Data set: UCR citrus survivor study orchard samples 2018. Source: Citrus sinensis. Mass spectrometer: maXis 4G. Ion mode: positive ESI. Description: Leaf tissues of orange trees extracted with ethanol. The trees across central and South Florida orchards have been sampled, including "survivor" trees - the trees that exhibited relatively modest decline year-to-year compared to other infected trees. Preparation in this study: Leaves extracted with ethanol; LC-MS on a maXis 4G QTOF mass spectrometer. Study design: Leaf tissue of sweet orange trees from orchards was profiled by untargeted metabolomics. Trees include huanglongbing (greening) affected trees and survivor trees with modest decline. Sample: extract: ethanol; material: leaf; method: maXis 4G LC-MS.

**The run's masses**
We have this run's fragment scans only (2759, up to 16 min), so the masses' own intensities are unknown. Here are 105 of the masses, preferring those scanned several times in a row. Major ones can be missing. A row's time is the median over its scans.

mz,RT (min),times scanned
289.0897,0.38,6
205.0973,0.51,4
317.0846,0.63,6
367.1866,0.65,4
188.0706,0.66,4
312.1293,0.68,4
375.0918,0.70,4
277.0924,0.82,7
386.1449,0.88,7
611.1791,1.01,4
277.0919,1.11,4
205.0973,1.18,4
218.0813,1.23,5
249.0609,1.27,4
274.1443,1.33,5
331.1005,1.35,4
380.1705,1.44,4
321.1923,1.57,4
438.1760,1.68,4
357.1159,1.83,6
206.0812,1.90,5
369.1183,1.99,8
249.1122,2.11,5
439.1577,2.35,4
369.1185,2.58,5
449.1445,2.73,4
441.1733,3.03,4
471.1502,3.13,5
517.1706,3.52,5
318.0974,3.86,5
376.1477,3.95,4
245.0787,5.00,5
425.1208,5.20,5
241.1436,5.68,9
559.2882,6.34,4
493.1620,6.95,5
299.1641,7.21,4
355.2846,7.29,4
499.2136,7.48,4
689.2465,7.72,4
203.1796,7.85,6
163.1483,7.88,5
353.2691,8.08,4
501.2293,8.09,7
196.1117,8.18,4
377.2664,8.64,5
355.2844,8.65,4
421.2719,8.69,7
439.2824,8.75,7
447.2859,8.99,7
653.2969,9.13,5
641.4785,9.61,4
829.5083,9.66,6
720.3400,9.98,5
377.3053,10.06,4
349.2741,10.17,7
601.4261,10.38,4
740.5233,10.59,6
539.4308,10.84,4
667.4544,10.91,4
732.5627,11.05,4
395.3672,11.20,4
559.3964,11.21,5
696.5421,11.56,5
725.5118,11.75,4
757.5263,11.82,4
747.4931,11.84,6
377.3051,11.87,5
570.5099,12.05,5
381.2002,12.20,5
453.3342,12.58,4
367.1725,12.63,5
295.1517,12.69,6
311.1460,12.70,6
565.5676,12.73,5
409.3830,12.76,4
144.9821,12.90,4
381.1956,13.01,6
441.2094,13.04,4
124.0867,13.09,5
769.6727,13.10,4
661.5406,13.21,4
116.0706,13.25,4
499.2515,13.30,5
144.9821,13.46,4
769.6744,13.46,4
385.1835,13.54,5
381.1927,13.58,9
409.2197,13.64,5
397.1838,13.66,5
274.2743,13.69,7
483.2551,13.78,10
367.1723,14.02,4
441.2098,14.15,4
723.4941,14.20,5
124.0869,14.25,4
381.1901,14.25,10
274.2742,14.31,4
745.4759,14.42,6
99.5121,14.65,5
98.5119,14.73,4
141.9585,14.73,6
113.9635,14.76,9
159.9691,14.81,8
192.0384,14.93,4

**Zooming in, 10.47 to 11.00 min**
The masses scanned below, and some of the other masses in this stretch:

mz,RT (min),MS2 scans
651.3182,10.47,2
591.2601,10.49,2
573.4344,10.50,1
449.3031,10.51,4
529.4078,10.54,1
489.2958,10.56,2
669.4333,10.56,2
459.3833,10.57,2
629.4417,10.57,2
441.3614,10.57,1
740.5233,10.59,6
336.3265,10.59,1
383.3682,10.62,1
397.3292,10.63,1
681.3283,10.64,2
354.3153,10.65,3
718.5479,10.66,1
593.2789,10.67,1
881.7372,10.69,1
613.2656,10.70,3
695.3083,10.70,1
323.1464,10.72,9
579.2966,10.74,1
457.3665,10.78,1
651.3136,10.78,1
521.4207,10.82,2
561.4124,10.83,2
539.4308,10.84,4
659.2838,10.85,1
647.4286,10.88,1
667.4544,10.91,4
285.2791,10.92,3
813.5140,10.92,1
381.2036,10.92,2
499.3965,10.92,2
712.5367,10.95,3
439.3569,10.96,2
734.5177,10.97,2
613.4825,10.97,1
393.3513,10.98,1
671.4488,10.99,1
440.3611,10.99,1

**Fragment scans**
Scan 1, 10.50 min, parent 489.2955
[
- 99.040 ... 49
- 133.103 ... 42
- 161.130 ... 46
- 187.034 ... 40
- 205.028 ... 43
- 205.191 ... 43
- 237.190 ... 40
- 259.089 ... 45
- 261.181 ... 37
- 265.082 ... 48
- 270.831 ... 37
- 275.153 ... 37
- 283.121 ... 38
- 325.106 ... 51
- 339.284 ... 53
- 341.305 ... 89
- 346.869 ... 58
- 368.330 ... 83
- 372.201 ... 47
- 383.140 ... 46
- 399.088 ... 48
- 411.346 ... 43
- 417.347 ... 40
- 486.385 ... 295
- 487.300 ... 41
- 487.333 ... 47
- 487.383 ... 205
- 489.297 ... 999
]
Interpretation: Best ion formula, uncertain: C27H41N2O6+. A better scan would help confirm this.

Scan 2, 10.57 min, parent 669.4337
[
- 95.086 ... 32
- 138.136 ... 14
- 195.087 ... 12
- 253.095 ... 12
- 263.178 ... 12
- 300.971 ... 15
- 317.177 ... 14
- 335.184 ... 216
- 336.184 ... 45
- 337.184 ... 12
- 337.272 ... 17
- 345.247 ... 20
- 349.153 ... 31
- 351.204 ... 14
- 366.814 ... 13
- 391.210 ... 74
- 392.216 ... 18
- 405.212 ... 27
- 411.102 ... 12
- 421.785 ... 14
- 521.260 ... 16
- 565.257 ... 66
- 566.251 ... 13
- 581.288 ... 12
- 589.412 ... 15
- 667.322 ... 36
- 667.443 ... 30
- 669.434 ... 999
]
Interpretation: Best ion formula, uncertain: C40H61O8+. A better scan would help confirm this.

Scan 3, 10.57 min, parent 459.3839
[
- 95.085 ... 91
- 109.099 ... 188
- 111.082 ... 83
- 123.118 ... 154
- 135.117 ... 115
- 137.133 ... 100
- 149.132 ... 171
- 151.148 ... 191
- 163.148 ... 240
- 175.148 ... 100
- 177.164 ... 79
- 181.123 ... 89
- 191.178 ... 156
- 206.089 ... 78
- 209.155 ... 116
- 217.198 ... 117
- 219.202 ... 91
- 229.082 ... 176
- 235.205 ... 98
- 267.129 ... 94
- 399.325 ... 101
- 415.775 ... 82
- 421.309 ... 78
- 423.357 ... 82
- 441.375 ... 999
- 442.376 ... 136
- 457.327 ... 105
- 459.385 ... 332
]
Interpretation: The ion is C30H51O3+.

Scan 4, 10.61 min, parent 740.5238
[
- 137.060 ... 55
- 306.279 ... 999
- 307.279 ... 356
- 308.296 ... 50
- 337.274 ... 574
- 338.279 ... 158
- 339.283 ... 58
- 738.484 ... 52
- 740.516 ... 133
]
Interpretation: Tentatively LNAPE 18:2/N-18:2, CCCCCC=CCC=CCCCCCCCC(=O)NCCOP(=O)(O)OCC(O)COC(=O)CCCCCCCC=CCC=CCCCCC or a related isomer (C41H74NO8P, [M+H]+). (p = 0.52).
Annotated peaks: 137.060 C8H9O2+; 306.279 C20H36NO+; 337.274 C21H37O3+; 740.516 C41H75NO8P+ (precursor)

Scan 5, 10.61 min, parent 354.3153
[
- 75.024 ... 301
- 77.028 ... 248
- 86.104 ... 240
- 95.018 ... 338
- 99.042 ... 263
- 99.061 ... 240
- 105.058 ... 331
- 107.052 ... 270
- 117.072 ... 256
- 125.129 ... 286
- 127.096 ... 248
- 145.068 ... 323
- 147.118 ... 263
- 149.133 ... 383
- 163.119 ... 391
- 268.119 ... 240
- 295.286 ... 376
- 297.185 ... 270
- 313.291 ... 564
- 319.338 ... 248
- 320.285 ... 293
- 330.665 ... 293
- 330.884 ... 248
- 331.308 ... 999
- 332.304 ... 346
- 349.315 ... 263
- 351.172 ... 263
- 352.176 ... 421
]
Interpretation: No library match. No formula scored well. Small ions: 149.133 C11H17+.

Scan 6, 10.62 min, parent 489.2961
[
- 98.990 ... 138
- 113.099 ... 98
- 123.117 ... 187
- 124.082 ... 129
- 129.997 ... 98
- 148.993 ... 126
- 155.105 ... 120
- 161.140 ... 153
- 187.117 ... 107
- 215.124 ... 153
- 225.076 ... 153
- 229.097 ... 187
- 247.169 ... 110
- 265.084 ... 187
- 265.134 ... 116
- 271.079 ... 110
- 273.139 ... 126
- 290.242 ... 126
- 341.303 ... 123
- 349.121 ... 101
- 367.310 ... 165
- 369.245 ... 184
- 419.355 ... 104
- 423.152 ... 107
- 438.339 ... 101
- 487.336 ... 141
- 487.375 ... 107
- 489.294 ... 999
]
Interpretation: Best ion formula, uncertain: C27H41N2O6+. A better scan would help confirm this.

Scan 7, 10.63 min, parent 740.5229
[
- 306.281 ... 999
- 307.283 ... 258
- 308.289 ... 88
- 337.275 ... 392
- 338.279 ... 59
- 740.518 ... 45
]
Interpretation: The ion is C41H75NO8P+. A better scan would help confirm this.

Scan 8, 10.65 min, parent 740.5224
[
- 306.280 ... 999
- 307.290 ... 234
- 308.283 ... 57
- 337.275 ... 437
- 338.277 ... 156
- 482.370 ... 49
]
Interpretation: The ion is C41H75NO8P+.

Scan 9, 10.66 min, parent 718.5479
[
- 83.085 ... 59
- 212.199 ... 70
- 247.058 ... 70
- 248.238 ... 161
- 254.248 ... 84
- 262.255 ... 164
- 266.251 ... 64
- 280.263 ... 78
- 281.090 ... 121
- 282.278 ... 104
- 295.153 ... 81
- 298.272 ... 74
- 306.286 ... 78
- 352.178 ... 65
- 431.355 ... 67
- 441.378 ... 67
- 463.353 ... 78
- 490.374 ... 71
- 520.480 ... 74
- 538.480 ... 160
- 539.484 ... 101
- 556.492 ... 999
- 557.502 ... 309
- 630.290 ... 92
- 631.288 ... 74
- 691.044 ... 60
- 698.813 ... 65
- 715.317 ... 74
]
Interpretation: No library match. No formula scored well. Small ions: 83.085 C6H11+.

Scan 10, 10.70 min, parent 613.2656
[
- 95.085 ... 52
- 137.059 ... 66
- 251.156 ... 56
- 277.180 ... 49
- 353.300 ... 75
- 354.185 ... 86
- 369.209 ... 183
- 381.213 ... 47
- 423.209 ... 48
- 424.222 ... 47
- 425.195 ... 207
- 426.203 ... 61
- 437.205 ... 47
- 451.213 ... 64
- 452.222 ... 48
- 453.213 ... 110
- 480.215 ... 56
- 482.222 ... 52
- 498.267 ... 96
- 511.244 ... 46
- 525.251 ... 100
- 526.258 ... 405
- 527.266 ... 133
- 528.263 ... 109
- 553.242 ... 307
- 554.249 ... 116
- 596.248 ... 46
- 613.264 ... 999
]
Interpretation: Best ion formula, uncertain: C34H37N4O7+. (p = 0.51).
Annotated peaks: 95.085 C7H11+; 137.059 C8H9O2+; 277.180 C17H25O3+; 354.185 C25H24NO+; 369.209 C26H27NO+•; 381.213 C18H29N4O5+; 424.222 C24H30N3O4+; 425.195 C25H29O6+; 426.203 C23H28N3O5+; 451.213 C28H27N4O2+; 452.222 C30H30NO3+; 453.213 C24H29N4O5+; 482.222 C33H28N3O+; 525.251 C33H35NO5+•; 526.258 C33H36NO5+ (loss of CHN3O2); 613.264 C34H37N4O7+ (precursor)

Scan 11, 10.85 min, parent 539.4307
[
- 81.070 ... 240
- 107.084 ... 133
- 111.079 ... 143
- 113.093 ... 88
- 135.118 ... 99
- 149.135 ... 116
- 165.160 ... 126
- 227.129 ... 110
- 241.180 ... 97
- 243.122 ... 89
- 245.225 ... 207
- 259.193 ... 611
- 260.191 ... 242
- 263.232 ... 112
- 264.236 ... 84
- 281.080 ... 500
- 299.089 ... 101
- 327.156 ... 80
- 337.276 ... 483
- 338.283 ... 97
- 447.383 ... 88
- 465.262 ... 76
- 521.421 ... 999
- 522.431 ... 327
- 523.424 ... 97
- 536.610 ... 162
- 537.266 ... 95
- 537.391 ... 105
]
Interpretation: Best ion formula, uncertain: C32H59O6+. A better scan would help confirm this.

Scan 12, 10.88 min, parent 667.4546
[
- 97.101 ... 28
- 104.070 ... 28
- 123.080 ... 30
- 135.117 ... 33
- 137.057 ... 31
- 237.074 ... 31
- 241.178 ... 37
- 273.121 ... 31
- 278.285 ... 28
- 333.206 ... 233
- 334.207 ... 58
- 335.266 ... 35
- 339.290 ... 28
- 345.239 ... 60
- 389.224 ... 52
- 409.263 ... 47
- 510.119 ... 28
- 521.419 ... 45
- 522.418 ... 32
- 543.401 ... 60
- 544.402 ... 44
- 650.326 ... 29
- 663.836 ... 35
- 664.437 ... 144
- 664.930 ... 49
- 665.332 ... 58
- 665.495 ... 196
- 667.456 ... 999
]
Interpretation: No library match. No formula scored well. Small ions: 135.117 C10H15+, 123.080 C8H11O+, 97.101 C7H13+.

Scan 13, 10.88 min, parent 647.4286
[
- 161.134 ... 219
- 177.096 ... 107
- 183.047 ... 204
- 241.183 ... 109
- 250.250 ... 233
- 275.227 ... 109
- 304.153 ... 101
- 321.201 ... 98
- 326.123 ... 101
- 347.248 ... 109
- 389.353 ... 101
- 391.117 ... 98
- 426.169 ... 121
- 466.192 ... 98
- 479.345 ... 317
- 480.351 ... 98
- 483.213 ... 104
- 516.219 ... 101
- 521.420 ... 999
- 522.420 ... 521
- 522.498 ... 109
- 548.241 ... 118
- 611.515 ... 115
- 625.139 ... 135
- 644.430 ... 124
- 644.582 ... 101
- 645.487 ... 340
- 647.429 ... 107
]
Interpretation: Best ion formula, uncertain: C34H64O9P+. A better scan would help confirm this.

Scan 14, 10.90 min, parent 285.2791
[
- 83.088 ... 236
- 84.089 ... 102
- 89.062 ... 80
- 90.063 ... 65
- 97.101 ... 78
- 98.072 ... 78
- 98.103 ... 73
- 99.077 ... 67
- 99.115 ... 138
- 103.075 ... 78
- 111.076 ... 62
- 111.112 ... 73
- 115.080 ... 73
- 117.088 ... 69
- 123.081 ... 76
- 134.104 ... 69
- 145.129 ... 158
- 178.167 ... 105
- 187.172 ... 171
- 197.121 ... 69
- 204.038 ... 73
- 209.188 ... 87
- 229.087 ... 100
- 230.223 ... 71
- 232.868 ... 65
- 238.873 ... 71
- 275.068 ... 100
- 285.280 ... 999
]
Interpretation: Best ion formula, uncertain: C18H37O2+.

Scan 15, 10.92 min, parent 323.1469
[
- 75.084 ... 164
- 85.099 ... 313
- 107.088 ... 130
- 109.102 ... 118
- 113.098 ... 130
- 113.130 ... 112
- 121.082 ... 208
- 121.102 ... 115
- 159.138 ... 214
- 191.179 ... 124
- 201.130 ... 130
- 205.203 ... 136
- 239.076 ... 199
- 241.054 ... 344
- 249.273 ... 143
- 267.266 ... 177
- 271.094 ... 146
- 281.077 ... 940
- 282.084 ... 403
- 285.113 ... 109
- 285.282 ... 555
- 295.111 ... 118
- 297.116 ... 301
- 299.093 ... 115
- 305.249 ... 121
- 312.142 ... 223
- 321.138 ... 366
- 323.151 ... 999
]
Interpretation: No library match. No formula scored well. Small ions: 159.138 C9H19O2+.

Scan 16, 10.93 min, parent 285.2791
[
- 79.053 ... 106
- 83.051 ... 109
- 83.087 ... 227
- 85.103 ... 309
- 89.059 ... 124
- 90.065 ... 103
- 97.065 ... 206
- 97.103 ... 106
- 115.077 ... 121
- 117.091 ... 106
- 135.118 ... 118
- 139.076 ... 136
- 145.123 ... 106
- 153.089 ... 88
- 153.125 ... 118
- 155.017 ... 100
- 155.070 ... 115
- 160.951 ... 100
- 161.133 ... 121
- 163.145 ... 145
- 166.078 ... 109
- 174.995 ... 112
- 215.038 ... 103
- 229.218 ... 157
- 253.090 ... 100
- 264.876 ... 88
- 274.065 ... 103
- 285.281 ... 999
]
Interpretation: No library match. No formula scored well. Small ions: 117.091 C6H13O2+.

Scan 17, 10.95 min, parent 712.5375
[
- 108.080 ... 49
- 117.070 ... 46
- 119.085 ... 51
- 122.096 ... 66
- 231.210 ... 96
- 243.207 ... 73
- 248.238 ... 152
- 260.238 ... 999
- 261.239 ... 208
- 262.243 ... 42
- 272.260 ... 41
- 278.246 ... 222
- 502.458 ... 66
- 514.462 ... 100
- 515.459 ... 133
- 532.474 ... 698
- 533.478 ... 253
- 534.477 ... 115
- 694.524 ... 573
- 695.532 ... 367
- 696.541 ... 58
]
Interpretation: Tentatively the lipid HexCer 34:3;O3 (C40H73NO9, [M+H]+). (p = 0.58).
Annotated peaks: 108.080 C7H10N+; 117.070 C9H9+; 119.085 C9H11+; 122.096 C8H12N+; 231.210 C17H27+; 248.238 C17H30N+; 260.238 C18H30N+; 514.462 C34H60NO2+; 532.474 C34H62NO3+; 694.524 C40H72NO8+ (loss of H2O); 695.532 C40H73NO8+•

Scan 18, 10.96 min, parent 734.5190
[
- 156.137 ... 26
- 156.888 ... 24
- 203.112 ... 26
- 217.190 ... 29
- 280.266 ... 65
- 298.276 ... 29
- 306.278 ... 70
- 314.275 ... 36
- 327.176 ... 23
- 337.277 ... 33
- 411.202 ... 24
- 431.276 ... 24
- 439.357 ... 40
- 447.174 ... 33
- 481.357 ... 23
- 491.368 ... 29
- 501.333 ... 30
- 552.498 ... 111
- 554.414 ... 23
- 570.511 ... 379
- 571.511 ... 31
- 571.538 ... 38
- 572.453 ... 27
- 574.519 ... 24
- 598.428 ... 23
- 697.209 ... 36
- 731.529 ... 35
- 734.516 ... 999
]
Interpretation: Elutes with scan 17, and the two masses fit one molecule, C40H73NO9, as [M+H]+ there and [M+Na]+ here. That would make the ion C40H73NNaO9+.

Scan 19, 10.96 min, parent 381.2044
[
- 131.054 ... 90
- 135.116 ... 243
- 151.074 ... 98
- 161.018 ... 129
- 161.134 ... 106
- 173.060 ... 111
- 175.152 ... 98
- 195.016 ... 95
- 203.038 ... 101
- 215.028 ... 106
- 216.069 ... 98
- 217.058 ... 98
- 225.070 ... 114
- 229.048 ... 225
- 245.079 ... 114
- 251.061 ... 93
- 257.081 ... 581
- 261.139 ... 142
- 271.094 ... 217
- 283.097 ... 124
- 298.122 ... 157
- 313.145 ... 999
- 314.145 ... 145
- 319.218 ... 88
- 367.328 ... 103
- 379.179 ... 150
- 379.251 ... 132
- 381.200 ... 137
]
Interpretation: Best ion formula, uncertain: C22H30NaO4+. A better scan would help confirm this.

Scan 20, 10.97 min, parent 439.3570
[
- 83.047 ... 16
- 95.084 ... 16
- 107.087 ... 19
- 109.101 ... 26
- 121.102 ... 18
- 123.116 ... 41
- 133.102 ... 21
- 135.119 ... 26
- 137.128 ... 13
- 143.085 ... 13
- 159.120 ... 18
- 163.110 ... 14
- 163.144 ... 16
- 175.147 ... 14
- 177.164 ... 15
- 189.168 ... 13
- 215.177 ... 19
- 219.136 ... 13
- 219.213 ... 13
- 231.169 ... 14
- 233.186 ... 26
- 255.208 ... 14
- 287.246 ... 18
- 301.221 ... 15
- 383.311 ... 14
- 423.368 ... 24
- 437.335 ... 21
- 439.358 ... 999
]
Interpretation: The ion is C30H47O2+.

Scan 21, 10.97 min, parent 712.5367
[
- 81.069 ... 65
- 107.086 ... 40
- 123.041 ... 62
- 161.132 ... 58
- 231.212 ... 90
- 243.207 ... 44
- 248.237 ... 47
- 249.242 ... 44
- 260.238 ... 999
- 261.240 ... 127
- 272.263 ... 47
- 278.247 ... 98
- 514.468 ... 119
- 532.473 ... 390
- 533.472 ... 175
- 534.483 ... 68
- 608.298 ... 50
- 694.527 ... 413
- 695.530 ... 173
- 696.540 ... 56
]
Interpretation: The ion is C40H74NO9+.

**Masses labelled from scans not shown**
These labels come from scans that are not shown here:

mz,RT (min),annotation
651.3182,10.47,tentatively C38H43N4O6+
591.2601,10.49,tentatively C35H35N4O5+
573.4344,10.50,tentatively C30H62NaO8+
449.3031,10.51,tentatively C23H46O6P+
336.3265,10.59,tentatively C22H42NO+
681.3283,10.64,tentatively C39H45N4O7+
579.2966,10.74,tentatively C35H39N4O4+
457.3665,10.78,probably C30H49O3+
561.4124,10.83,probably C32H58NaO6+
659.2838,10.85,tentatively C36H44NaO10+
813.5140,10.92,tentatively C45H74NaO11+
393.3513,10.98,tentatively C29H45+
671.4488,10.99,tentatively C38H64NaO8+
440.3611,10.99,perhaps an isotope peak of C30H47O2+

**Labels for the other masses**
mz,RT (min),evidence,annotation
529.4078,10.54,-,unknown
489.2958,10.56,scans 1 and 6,tentatively C27H41N2O6+
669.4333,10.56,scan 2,tentatively C40H61O8+
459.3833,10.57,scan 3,probably C30H51O3+
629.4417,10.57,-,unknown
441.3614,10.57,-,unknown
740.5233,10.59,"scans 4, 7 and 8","tentatively LNAPE 18:2/N-18:2 or an isomer, C41H74NO8P [M+H]+"
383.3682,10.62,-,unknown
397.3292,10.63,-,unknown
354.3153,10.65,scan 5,unknown
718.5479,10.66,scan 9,unknown
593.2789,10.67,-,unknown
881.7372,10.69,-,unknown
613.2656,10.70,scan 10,tentatively C34H37N4O7+
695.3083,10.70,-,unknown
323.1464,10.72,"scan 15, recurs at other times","unknown (perhaps background, or a peak's tail)"
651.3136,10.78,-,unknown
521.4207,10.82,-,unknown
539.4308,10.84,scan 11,tentatively C32H59O6+
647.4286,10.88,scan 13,tentatively C34H64O9P+
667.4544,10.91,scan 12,unknown
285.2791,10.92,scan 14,tentatively C18H37O2+
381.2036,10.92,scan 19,tentatively C22H30NaO4+
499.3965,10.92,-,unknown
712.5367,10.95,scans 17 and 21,"tentatively HexCer 34:3;O3, C40H73NO9 [M+H]+"
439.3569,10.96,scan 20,probably C30H47O2+
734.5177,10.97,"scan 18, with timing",probably [M+Na]+ of the molecule that gives 712.5367 (tentatively HexCer 34:3;O3)
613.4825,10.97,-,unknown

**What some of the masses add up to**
- At 10.95 min, 2 masses probably come from one molecule, tentatively HexCer 34:3;O3 (C40H73NO9): 712.5367 [M+H]+ and 734.5177 [M+Na]+.